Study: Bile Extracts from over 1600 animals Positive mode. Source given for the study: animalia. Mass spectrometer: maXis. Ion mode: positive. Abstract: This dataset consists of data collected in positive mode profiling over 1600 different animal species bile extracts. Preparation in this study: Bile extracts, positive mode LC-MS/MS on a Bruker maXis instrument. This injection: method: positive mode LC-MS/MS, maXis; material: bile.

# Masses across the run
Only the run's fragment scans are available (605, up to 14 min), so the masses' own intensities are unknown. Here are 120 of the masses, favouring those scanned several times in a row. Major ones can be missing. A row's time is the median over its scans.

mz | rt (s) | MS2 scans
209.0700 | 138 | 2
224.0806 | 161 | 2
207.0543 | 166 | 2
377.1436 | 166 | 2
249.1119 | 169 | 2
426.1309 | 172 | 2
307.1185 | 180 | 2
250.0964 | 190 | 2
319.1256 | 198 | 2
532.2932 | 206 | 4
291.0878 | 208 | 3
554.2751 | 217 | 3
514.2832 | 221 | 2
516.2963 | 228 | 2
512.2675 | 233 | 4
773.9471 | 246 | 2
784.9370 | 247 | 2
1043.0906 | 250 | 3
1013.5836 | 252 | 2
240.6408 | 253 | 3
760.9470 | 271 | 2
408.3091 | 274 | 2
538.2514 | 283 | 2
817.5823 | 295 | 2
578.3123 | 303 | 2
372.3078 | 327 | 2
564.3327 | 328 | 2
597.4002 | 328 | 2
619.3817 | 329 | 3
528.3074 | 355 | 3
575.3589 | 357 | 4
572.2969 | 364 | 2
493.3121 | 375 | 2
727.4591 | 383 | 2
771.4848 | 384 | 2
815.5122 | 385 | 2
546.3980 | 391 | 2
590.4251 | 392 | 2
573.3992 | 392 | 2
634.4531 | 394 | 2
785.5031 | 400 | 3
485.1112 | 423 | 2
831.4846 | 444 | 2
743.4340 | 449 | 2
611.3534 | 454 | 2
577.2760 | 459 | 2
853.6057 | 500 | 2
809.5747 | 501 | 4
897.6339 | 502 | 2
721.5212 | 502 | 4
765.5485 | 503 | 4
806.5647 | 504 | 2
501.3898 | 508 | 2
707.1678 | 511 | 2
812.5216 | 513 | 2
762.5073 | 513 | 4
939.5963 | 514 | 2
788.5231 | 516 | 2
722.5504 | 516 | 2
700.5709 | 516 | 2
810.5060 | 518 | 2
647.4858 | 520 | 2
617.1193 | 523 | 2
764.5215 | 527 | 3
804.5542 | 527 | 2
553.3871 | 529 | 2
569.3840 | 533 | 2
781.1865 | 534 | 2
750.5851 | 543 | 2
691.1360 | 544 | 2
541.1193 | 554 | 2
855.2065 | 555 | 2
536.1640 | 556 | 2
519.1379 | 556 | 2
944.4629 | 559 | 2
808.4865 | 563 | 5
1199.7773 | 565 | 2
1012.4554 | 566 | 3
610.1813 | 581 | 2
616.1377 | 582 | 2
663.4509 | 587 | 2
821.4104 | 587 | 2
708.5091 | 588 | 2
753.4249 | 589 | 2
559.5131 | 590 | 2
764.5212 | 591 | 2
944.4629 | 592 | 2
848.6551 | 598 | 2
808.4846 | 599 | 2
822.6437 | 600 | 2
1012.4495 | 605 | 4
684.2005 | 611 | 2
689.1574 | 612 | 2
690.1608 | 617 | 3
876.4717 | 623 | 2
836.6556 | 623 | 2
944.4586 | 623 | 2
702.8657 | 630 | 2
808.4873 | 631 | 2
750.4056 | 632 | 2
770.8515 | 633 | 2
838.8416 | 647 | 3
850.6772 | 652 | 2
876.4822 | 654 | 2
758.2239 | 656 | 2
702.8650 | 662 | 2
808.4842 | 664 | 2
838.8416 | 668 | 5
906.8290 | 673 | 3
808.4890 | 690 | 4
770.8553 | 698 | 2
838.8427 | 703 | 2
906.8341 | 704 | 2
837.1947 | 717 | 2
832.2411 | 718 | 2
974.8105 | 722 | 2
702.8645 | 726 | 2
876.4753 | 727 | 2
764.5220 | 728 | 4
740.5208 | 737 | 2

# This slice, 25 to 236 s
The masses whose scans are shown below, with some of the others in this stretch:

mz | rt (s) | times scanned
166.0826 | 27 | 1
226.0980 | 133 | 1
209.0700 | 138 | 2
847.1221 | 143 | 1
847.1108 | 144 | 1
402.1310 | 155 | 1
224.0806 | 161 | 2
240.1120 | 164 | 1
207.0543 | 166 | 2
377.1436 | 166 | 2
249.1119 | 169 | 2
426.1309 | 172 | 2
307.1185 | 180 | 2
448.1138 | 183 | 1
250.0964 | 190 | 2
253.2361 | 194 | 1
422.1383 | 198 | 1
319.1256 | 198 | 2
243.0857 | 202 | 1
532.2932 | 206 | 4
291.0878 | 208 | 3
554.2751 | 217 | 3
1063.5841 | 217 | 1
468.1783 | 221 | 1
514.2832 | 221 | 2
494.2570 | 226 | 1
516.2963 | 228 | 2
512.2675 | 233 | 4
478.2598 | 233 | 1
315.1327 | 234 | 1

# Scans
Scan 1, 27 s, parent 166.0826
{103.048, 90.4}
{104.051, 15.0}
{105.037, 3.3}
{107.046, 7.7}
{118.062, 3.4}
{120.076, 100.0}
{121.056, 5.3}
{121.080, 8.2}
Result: Ion formula probably C7H13NNaO2+. Another ion of the same compound would help confirm this.

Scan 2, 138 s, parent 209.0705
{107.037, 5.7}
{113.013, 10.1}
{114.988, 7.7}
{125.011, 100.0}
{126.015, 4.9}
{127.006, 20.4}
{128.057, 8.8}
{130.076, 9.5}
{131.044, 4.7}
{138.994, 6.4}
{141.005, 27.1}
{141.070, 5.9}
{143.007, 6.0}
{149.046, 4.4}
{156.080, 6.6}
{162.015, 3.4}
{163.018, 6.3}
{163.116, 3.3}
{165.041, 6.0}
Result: Ion formula probably C12H14ClO+. This scan alone may not settle the call. Some main peaks are unassigned, so the spectrum may be mixed.

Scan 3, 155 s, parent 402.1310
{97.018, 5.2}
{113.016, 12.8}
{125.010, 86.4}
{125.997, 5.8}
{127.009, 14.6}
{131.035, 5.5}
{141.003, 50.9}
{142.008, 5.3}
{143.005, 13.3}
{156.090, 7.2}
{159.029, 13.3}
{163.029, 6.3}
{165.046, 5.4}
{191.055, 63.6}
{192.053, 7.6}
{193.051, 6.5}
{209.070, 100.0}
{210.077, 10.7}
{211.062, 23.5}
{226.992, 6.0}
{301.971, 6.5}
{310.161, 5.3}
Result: Candidate ion formulas, none certain: C16H24N3O7S+ 0.09.

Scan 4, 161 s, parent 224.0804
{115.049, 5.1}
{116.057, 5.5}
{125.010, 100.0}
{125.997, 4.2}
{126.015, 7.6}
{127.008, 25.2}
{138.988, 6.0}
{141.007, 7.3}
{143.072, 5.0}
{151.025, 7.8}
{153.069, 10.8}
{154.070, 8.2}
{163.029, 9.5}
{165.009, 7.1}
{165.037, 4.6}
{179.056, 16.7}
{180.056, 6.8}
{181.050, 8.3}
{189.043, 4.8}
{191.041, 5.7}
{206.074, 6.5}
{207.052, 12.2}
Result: Candidate ion formulas, none certain: C7H15ClN3O3+ 0.08. By mass alone: 115.049 C4H7N2O2+.

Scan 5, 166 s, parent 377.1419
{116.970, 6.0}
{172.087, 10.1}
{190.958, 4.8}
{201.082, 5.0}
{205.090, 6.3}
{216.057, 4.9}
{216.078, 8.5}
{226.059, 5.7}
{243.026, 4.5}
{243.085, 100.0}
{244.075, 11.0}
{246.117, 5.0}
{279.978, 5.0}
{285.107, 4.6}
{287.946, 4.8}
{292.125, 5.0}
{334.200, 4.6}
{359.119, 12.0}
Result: Tentatively Riboflavin, Cc1cc2nc3c(=O)[nH]c(=O)nc-3n(CC(O)C(O)C(O)CO)c2cc1C or a related isomer (C17H20N4O6, [M+H]+). Estimated probability 0.58. Likely class: Pteridines and derivatives.
Possible structures for C17H20N4O6 [M+H]+ (probability): Riboflavin, Cc1cc2nc3c(=O)[nH]c(=O)nc-3n(CC(O)C(O)C(O)CO)c2cc1C (45%) | Cc1ccc2c(nc3c(=O)[nH]c(=O)nc-3n2CC(O)C(O)C(O)CO)c1C (3%) | not listed (52%)
Peak formulas, by exact mass: 172.087 = C10H10N3+ | 226.059 = C12H8N3O2+ | 285.107 = C12H17N2O6+ (loss of C5H4N2)

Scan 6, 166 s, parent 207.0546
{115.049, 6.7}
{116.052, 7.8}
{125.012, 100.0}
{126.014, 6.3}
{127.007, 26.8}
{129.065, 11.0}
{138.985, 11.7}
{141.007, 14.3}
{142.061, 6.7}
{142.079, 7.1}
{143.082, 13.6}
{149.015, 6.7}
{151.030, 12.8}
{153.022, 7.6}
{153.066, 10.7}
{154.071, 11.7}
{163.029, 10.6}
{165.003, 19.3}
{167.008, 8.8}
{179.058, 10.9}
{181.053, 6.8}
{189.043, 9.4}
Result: Ion formula probably C12H12ClO+. This scan alone may not settle the call. Some main peaks are unassigned, so the spectrum may be mixed.

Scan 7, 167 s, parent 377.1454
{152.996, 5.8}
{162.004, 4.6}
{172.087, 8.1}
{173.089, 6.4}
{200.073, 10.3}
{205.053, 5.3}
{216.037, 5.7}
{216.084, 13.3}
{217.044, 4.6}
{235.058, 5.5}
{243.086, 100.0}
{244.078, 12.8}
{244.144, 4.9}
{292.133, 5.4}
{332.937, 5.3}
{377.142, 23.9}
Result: [M+H]+ of C17H20N4O6, probably Riboflavin, Cc1cc2nc3c(=O)[nH]c(=O)nc-3n(CC(O)C(O)C(O)CO)c2cc1C. Estimated probability 0.89. Likely class: Pteridines and derivatives.
Possible structures for C17H20N4O6 [M+H]+ (probability): Riboflavin, Cc1cc2nc3c(=O)[nH]c(=O)nc-3n(CC(O)C(O)C(O)CO)c2cc1C (89%) | not listed (11%)
Peak formulas, by exact mass: 162.004 = C4H4NO6+ | 172.087 = C10H10N3+ | 217.044 = C7H9N2O6+ | 244.144 = C14H18N3O+ | 377.142 = C17H21N4O6+ precursor

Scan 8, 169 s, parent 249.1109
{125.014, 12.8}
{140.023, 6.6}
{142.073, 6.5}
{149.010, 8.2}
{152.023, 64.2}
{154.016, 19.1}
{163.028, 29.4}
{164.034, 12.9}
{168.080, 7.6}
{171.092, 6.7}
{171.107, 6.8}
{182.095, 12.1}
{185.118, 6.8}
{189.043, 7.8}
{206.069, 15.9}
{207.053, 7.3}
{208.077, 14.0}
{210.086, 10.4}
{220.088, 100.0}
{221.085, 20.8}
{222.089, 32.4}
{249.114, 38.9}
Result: Ion formula probably C14H17O4+. Another ion of the same compound would help confirm this. Some main peaks are unassigned, so the spectrum may be mixed.

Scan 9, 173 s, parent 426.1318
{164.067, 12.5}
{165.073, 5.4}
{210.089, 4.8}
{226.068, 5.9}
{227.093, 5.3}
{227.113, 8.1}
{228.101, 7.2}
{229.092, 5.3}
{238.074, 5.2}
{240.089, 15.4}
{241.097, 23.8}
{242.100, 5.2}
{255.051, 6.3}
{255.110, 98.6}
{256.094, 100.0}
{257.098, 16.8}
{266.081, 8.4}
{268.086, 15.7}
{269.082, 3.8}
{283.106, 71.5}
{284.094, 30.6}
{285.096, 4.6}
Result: Candidate ion formulas, none certain: C18H24N3O7S+ 0.63. If right, neutral C18H23N3O7S, [M+H]+. Assuming C18H24N3O7S+: assigned product ions: 283.106 C16H15N2O3+, 268.086 C9H18NO6S+, 241.097 C14H13N2O2+, 240.089 C8H18NO5S+, 238.074 C8H16NO5S+, 227.113 C8H19O7+, 165.073 C10H13S+, 164.067 C4H10N3O4+.

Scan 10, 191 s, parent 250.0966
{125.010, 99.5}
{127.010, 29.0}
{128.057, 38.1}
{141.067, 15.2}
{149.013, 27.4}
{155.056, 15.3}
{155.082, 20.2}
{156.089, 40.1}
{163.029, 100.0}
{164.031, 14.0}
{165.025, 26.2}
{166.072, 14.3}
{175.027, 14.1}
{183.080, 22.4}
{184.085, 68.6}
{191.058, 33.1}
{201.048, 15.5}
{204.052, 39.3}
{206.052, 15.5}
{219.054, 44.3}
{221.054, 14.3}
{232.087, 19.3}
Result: Precursor loses H2O to 232.087, CH5N to 219.054.

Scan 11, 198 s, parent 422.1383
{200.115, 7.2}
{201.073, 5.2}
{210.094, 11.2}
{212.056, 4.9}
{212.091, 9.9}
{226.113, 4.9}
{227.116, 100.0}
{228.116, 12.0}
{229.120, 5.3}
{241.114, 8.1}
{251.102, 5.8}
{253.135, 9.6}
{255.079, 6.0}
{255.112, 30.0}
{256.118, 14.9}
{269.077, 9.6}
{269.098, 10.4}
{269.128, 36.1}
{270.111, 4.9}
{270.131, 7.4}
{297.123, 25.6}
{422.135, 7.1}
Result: Candidate ion formulas, none certain: C19H24N3O6S+ 0.09.

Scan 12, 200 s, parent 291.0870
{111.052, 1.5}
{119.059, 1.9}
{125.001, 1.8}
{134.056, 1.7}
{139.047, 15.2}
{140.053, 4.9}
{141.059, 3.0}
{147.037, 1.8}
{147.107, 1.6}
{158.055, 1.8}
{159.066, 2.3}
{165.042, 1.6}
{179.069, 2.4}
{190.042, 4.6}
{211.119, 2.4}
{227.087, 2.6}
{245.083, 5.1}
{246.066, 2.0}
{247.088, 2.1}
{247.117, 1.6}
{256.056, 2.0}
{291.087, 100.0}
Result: Precursor loses CH3NO to 246.066, CH2O2 to 245.083.

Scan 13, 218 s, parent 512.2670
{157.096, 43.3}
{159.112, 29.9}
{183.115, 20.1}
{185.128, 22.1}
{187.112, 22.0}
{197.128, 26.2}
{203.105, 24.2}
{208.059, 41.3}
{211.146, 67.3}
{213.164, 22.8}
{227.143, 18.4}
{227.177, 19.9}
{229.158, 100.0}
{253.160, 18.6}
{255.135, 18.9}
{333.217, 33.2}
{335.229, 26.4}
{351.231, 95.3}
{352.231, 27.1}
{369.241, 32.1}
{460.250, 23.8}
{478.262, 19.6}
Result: C26H42NO7S+; most likely C26H41NO7S as [M+H]+. No structure assigned. Estimated probability 0.72. Likely class: Steroids and steroid derivatives. This scan alone may not settle the call.
Possible structures for C26H41NO7S [M+H]+ (probability): CC(CCC(=O)NCCS(=O)(=O)O)C1CCC2C3C(=O)CC4CC(O)CCC4(C)C3CC(=O)C12C (in silico) (10%) | not listed (90%)
Peak formulas, by exact mass: 183.115 = C14H15+ | 187.112 = C13H15O+ | 203.105 = C13H15O2+ | 208.059 = C10H10NO4+ | 211.146 = C16H19+ | 213.164 = C16H21+ | 227.143 = C16H19O+ | 227.177 = C17H23+ | 229.158 = C16H21O+ | 255.135 = C17H19O2+ | 351.231 = C24H31O2+ | 369.241 = C24H33O3+

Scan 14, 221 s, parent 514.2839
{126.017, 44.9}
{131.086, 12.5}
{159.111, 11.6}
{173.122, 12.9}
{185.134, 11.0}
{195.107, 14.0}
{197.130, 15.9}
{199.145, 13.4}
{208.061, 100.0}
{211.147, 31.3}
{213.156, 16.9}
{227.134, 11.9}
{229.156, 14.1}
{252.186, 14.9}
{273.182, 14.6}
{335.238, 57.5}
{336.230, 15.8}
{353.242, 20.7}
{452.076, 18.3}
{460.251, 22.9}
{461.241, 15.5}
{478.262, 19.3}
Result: C26H44NO7S+; most likely C26H43NO7S as [M+H]+. No structure assigned. Estimated probability 0.90. Likely class: Steroids and steroid derivatives.
Possible structures for C26H43NO7S [M+H]+ (probability): 7-oxo-taurodeoxycholate, CC(CCC(=O)NCCS(=O)(=O)O)C1CCC2C3C(=O)CC4CC(O)CCC4(C)C3CC(O)C12C (18%) | CC(CCC(=O)NCCS(=O)(=O)O)C1C(O)CC2C3C(O)CC4CC(=O)CCC4(C)C3CCC21C (in silico) (14%) | not listed (68%)
Peak formulas, by exact mass: 126.017 = C5H4NO3+ | 131.086 = C10H11+ | 185.134 = C14H17+ | 208.061 = C10H10NO4+ | 211.147 = C16H19+ | 229.156 = C16H21O+ | 273.182 = C18H25O2+ | 336.230 = C23H30NO+ | 460.251 = C26H38NO4S+ (loss of 3 H2O) | 478.262 = C26H40NO5S+ (loss of 2 H2O)

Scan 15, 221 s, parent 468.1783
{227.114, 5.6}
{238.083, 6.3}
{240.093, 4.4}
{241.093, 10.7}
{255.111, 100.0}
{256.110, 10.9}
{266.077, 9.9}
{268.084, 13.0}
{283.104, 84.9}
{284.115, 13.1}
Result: Candidate ion formulas, none certain: C21H30N3O7S+ 0.08.

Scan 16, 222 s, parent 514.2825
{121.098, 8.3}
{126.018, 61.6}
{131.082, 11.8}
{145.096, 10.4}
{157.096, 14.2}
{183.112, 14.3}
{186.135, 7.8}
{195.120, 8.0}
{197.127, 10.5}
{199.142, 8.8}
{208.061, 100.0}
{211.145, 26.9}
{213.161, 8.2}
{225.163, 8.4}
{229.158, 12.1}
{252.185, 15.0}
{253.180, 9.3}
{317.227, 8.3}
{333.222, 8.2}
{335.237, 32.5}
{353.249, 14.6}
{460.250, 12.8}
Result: C26H44NO7S+; most likely C26H43NO7S as [M+H]+. No structure assigned. Estimated probability 0.82. Likely class: Steroids and steroid derivatives.
Possible structures for C26H43NO7S [M+H]+ (probability): 7-oxo-taurodeoxycholate, CC(CCC(=O)NCCS(=O)(=O)O)C1CCC2C3C(=O)CC4CC(O)CCC4(C)C3CC(O)C12C (23%) | CC(CCC(=O)NCCS(=O)(=O)O)C1CCC23C4C(CC(O)C12C)C1(C)CCC(O)CC1CC43O (4%) | not listed (73%)
Peak formulas, by exact mass: 126.018 = C5H4NO3+ | 195.120 = C12H19S+ | 208.061 = C10H10NO4+ | 225.163 = C17H21+ | 229.158 = C16H21O+ | 253.180 = C15H25O3+ | 460.250 = C26H38NO4S+ (loss of 3 H2O)

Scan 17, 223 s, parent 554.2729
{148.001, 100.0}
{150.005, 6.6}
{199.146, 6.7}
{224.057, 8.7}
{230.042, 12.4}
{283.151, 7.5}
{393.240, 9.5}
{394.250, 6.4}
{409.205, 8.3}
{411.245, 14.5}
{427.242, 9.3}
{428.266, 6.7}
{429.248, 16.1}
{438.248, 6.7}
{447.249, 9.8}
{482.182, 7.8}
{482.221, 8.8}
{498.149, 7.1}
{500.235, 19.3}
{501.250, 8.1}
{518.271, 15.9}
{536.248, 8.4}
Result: Ion formula probably C26H45NNaO8S+. Estimated probability 0.80. Likely class: Steroids and steroid derivatives.
Peak formulas, by exact mass: 447.249 = C24H40NaO4S+ | 482.182 = C21H33NNaO8S+ (loss of C5H12)

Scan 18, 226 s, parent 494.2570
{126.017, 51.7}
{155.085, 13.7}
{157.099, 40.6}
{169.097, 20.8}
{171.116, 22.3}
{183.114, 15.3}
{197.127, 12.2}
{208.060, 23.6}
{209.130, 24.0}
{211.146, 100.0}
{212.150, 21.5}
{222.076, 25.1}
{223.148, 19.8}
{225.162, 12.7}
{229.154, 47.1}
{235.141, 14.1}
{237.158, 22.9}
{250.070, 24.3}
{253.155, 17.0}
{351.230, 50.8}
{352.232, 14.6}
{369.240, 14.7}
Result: Ion formula probably C26H40NO6S+. Estimated probability 0.87. Likely class: Steroids and steroid derivatives. This scan alone may not settle the call.
Peak formulas, by exact mass: 126.017 = C5H4NO3+ | 155.085 = C12H11+ | 157.099 = C12H13+ | 171.116 = C13H15+ | 208.060 = C10H10NO4+ | 222.076 = C11H12NO4+ | 223.148 = C17H19+ | 225.162 = C17H21+ | 351.230 = C24H31O2+ | 369.240 = C24H33O3+

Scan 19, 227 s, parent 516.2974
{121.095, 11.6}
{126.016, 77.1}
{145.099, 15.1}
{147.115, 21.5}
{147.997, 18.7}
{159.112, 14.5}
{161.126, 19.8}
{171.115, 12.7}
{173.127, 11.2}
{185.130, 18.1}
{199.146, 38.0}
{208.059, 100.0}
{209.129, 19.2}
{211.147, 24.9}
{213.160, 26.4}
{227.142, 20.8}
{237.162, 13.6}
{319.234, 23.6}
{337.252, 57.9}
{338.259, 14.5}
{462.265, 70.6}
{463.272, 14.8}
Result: C26H46NO7S+; most likely C26H45NO7S as [M+H]+. No structure assigned. Estimated probability 0.82. Likely class: Steroids and steroid derivatives.
Possible structures for C26H45NO7S [M+H]+ (probability): CC(CCC(=O)NCCS(=O)(=O)O)C1CCC2C3(O)CCC4CC(O)CCC4(C)C3CC(O)C12C (10%) | Taurocholic acid, CC(CCC(=O)NCCS(=O)(=O)O)C1CCC2C3C(O)CC4CC(O)CCC4(C)C3CC(O)C12C (5%) | not listed (85%)
Peak formulas, by exact mass: 171.115 = C13H15+ | 208.059 = C10H10NO4+ | 211.147 = C16H19+ | 227.142 = C16H19O+ | 237.162 = C18H21+ | 462.265 = C26H40NO4S+ (loss of 3 H2O) | 463.272 = C23H43O7S+ (loss of C3H3N)

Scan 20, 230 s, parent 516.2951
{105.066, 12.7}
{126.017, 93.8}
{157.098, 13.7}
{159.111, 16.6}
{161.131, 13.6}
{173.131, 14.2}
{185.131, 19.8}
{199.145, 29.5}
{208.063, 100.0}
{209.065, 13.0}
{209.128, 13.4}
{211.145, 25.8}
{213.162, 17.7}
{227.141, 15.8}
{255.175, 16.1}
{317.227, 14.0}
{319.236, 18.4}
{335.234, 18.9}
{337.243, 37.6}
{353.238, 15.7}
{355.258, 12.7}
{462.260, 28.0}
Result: C26H46NO7S+; most likely C26H45NO7S as [M+H]+. No structure assigned. Estimated probability 0.84. Likely class: Steroids and steroid derivatives.
Possible structures for C26H45NO7S [M+H]+ (probability): taurohyocholic acid, CC(CCC(=O)NCCS(=O)(=O)O)C1CCC2C3C(O)C(O)C4CC(O)CCC4(C)C3CCC12C (7%) | CC(CCC(=O)NCCS(=O)(=O)O)C1CCC2C3(O)CCC4CC(O)CCC4(C)C3CC(O)C12C (7%) | Taurocholic acid, CC(CCC(=O)NCCS(=O)(=O)O)C1CCC2C3C(O)CC4CC(O)CCC4(C)C3CC(O)C12C (4%) | not listed (82%)
Peak formulas, by exact mass: 126.017 = C5H4NO3+ | 161.131 = C12H17+ | 173.131 = C13H17+ | 185.131 = C14H17+ | 208.063 = C7H14NO4S+ | 213.162 = C16H21+ | 227.141 = C16H19O+ | 335.234 = C24H31O+

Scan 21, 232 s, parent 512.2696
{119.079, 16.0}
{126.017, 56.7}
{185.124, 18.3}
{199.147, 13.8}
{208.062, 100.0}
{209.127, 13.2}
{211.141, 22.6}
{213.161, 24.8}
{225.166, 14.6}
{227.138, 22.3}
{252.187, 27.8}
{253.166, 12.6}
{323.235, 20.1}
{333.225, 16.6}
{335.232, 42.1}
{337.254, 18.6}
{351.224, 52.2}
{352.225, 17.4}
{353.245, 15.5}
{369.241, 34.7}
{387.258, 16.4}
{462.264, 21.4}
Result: Ion formula probably C26H42NO7S+. Estimated probability 0.52. Likely class: Steroids and steroid derivatives.
Peak formulas, by exact mass: 126.017 = C5H4NO3+ | 199.147 = C15H19+ | 323.235 = C23H31O+ | 352.225 = C23H30NO2+ | 353.245 = C24H33O2+ | 369.241 = C24H33O3+

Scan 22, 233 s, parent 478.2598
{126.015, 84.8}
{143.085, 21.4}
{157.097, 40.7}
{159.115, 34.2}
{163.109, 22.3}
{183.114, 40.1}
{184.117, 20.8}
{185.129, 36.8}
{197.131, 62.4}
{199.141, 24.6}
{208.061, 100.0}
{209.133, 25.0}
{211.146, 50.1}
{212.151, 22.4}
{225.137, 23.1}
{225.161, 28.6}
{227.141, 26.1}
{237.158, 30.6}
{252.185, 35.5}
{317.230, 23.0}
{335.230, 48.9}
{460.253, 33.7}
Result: Ion formula C26H40NO5S+; adduct and structure open. Estimated probability 0.97. Likely class: Steroids and steroid derivatives. This scan alone may not settle the call.
Peak formulas, by exact mass: 143.085 = C11H11+ | 159.115 = C12H15+ | 197.131 = C15H17+ | 208.061 = C10H10NO4+ | 209.133 = C16H17+ | 211.146 = C16H19+ | 225.161 = C17H21+ | 227.141 = C16H19O+ | 460.253 = C26H38NO4S+ (loss of H2O)

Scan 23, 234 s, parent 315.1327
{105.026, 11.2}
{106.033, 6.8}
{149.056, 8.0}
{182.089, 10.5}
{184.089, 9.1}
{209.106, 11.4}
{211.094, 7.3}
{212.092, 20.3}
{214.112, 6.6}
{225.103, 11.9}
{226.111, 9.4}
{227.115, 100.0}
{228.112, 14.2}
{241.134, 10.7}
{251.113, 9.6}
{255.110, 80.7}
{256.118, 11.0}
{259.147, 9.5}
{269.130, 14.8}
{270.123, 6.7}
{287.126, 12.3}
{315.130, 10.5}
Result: C17H19N2O4+; most likely C17H18N2O4 as [M+H]+. No structure assigned.

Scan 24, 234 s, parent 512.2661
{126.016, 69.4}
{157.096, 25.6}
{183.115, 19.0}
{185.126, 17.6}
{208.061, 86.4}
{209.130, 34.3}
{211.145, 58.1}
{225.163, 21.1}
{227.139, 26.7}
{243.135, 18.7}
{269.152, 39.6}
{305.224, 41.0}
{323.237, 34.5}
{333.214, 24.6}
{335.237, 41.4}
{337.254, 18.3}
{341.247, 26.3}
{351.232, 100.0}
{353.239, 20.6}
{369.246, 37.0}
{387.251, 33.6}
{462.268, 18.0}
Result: C26H42NO7S+; most likely C26H41NO7S as [M+H]+. No structure assigned. Estimated probability 0.82. Likely class: Steroids and steroid derivatives.
Peak formulas, by exact mass: 208.061 = C10H10NO4+ | 225.163 = C17H21+ | 243.135 = C16H19O2+ | 269.152 = C18H21O2+ | 305.224 = C23H29+ | 369.246 = C21H37O3S+ | 387.251 = C24H35O4+

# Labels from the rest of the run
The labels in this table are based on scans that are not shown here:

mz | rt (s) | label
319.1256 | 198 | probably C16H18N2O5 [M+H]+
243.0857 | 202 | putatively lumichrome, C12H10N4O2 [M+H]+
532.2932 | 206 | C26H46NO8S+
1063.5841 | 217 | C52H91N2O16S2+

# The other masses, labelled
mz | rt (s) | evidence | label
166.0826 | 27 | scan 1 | tentatively C7H13NNaO2+
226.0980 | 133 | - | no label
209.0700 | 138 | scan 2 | tentatively C12H14ClO+ (the spectrum may be mixed)
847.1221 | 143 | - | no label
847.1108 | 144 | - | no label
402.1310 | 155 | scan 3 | no label
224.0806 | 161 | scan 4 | no label
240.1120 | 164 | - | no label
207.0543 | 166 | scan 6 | tentatively C12H12ClO+ (the spectrum may be mixed)
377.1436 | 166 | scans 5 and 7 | likely Riboflavin, C17H20N4O6 [M+H]+
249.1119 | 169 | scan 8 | tentatively C14H17O4+ (the spectrum may be mixed)
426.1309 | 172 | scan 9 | no label
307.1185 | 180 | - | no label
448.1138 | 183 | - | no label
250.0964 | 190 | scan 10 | no label
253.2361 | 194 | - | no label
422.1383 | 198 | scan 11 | no label
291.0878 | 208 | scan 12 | no label
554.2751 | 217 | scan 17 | tentatively C26H45NNaO8S+
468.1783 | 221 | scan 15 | no label
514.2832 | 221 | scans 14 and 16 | probably C26H43NO7S [M+H]+
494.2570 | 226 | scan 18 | tentatively C26H40NO6S+
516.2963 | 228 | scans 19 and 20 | probably C26H45NO7S [M+H]+
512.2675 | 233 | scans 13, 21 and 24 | probably C26H41NO7S [M+H]+
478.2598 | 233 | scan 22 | probably C26H40NO5S+
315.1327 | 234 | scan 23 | probably C17H18N2O4 [M+H]+